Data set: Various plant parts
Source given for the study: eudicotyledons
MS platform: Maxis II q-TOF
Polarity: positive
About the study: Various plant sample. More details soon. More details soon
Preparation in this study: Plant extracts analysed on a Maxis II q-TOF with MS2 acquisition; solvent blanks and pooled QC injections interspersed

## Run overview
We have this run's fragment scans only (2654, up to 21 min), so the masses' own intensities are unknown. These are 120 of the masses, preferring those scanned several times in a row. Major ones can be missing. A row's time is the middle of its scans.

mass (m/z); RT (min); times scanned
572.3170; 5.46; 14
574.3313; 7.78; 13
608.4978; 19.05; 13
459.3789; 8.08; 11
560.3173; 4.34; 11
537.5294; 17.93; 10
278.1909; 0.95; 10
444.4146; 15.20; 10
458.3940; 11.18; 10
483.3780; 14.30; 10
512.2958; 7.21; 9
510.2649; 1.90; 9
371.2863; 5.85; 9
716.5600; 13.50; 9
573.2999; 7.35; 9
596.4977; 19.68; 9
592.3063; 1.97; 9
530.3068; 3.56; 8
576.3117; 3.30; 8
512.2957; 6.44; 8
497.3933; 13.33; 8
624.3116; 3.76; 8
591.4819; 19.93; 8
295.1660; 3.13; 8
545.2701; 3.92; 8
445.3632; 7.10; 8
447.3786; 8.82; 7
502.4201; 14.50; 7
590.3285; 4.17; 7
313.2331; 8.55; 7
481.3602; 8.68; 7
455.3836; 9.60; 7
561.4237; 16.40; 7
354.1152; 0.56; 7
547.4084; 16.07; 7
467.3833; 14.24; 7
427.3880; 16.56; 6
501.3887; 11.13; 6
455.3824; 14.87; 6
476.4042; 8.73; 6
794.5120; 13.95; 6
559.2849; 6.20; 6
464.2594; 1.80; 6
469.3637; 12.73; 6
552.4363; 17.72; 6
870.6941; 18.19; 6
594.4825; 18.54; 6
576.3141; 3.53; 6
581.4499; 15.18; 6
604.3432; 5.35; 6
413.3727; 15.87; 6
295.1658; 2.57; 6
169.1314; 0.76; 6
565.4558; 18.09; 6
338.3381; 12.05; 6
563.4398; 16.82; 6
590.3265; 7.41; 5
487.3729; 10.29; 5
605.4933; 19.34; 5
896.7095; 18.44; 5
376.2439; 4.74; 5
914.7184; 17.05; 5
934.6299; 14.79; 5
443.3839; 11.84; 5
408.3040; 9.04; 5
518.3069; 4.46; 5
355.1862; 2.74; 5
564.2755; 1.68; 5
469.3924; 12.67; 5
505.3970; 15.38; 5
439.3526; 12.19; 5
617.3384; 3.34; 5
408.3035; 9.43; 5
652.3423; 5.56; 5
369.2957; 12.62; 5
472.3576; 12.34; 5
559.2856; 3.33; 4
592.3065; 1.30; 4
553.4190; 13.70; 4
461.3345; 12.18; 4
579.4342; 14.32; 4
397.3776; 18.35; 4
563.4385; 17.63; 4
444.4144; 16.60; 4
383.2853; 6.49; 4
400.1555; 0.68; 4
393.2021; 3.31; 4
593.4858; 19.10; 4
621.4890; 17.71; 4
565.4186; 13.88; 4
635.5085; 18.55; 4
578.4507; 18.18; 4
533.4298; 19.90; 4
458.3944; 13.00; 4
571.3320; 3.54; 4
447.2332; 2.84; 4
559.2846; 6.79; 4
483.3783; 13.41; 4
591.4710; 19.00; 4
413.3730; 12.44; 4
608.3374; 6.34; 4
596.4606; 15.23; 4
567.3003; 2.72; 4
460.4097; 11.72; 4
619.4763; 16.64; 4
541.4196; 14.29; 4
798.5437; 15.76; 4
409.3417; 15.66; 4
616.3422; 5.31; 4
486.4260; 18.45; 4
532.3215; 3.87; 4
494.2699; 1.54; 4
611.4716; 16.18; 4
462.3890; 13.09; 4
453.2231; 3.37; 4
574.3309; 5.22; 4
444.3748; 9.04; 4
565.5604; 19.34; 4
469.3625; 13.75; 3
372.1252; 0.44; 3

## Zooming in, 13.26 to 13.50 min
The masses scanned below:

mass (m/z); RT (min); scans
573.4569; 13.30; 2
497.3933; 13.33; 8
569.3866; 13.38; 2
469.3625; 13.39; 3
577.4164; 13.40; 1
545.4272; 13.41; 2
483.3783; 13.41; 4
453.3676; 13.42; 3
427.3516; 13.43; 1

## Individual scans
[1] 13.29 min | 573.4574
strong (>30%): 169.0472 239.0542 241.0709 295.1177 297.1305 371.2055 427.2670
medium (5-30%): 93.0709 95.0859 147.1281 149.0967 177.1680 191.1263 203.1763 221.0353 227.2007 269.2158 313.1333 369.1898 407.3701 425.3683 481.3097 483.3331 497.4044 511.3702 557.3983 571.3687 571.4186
Small ions: 95.0859 C7H11+, 93.0709 C7H9+.

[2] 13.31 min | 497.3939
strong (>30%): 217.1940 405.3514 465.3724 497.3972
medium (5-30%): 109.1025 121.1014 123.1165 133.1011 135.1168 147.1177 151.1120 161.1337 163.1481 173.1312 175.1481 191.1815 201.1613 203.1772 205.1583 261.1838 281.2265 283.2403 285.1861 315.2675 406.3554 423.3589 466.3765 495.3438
Small ions: 109.1025 C8H13+. Ranked ion formulas (unconfirmed): C33H53O3+, score 0.13.

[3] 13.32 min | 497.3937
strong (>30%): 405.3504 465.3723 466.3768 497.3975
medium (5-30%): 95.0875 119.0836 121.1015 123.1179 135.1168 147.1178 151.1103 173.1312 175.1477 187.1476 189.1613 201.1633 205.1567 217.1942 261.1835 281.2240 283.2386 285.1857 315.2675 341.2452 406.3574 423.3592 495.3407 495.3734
Ranked ion formulas (unconfirmed): C28H53N2O5+, score 0.24.

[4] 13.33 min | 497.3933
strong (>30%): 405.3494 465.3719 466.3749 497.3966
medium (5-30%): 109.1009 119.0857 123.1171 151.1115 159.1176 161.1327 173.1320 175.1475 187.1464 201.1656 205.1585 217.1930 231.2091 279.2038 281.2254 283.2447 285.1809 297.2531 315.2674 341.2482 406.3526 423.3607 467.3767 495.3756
Ranked ion formulas (unconfirmed): C33H53O3+, score 0.09.

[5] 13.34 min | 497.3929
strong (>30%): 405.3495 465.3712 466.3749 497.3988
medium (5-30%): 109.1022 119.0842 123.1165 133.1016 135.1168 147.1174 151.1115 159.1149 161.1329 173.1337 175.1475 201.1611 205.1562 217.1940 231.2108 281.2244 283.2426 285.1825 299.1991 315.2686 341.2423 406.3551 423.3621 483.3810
Small ions: 109.1022 C8H13+. Ranked ion formulas (unconfirmed): C28H53N2O5+, score 0.18.

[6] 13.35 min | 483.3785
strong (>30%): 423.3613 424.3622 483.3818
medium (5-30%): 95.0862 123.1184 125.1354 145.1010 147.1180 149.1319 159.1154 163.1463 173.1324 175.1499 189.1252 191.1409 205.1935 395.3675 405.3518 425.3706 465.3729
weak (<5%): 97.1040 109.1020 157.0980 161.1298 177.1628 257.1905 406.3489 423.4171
Ion formula probably C32H51O3+. May be an in-source fragment. Estimated probability 0.80.

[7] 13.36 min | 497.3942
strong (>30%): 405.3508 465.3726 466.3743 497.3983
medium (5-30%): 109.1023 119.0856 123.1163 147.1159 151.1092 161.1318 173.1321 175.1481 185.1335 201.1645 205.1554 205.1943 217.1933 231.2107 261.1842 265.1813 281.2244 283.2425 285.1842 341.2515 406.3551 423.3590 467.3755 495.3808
Small ions: 109.1023 C8H13+. Ranked ion formulas (unconfirmed): C28H53N2O5+, score 0.31.

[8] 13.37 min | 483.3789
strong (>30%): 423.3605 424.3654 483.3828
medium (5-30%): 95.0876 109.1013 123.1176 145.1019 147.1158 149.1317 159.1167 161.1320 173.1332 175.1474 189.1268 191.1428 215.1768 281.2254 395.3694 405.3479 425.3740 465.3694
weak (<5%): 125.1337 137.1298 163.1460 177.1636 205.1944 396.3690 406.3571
Precursor loses C2H4O2 to 423.3605. Ion formula probably C32H51O3+. May be an in-source fragment. Estimated probability 0.72.

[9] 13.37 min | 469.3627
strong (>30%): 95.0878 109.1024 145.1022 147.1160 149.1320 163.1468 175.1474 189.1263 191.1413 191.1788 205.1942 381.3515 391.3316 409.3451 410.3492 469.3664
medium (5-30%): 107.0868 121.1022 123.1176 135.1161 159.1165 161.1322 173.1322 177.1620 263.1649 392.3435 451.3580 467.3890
Ion formula probably C31H49O3+. This scan alone may not settle the call. Estimated probability 0.77.

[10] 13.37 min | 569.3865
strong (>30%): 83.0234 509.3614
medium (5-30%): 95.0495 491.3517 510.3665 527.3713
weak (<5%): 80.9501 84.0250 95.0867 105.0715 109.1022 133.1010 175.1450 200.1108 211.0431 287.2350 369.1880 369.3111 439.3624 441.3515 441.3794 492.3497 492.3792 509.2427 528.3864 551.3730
Precursor loses C2H4O2 to 509.3614. Small ions: 83.0234 C3H3N2O+.

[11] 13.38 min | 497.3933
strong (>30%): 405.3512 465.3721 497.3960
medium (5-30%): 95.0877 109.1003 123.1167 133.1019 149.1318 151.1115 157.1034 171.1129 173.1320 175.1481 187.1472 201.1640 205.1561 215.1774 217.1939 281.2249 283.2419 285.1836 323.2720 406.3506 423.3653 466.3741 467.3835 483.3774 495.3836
Ranked ion formulas (unconfirmed): C28H53N2O5+, score 0.26.

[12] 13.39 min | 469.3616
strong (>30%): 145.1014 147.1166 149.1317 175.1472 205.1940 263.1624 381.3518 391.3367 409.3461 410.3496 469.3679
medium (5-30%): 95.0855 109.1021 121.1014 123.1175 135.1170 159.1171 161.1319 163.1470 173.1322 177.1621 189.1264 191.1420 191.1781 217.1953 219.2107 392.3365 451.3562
Ion formula probably C31H49O3+. This scan alone may not settle the call. Estimated probability 0.73.

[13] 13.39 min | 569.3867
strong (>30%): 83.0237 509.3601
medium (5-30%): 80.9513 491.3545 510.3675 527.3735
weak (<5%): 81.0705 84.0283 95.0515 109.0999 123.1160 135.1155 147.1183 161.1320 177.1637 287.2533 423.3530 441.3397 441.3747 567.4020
Precursor loses C2H4O2 to 509.3601. Small ions: 83.0237 C3H3N2O+.

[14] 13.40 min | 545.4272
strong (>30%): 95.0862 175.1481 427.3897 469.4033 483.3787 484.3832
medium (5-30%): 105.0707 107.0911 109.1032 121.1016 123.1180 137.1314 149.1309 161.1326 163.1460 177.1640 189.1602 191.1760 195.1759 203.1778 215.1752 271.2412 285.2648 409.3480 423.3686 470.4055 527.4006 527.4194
Precursor loses H2O to 527.4194. Small ions: 95.0862 C7H11+. Ranked ion formulas (unconfirmed): C33H57N2O4+, score 0.28.

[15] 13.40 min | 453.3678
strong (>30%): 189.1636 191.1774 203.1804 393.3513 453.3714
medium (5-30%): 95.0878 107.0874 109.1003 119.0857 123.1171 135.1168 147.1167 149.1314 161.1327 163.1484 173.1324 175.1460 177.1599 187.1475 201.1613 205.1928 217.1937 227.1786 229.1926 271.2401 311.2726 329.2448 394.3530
Ion formula probably C31H49O2+. This scan alone may not settle the call. Estimated probability 0.65.

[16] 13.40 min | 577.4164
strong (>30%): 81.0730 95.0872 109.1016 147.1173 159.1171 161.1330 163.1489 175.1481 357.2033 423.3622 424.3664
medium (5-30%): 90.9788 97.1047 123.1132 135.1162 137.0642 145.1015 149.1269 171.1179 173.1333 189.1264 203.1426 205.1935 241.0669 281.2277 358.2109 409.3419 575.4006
Small ions: 109.1016 C8H13+, 95.0872 C7H11+.

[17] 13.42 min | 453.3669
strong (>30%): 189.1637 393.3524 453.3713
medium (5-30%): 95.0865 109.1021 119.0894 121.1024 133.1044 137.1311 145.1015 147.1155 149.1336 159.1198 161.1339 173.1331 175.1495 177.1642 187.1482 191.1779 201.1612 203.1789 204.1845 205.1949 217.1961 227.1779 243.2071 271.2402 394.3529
Small ions: 109.1021 C8H13+, 95.0865 C7H11+.

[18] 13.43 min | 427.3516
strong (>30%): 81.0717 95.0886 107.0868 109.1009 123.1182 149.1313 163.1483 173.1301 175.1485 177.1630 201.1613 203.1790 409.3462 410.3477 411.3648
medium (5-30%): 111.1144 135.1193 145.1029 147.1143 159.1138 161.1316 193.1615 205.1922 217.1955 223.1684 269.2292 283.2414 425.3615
Ion formula C29H47O2+; adduct and structure open. This scan alone may not settle the call. Estimated probability 0.90.

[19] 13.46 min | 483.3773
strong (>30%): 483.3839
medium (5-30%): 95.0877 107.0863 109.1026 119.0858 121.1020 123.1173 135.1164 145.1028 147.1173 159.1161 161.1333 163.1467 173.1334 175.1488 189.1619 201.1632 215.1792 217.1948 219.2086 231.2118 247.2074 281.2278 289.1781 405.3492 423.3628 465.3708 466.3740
Small ions: 109.1026 C8H13+, 107.0863 C8H11+. Ranked ion formulas (unconfirmed): C27H51N2O5+, score 0.27; C32H51O3+, score 0.14.

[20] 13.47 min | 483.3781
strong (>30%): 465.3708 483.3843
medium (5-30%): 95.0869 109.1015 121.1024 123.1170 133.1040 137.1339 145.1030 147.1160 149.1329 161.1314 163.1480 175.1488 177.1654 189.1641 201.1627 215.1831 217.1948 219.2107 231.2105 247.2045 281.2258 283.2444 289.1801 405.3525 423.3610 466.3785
Precursor loses H2O to 465.3708. Small ions: 137.1339 C10H17+, 109.1015 C8H13+, 95.0869 C7H11+. Ranked ion formulas (unconfirmed): C32H51O3+, score 0.56.

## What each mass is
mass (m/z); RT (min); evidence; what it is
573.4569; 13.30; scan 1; unknown
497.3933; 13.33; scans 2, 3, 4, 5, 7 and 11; unknown
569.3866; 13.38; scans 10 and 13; unknown
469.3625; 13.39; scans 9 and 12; tentatively C31H49O3+
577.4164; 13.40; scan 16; unknown
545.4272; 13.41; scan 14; unknown
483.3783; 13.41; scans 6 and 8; tentatively C32H51O3+
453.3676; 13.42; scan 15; tentatively C31H49O2+
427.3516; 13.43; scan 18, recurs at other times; probably C29H47O2+ (perhaps background, or a peak's tail)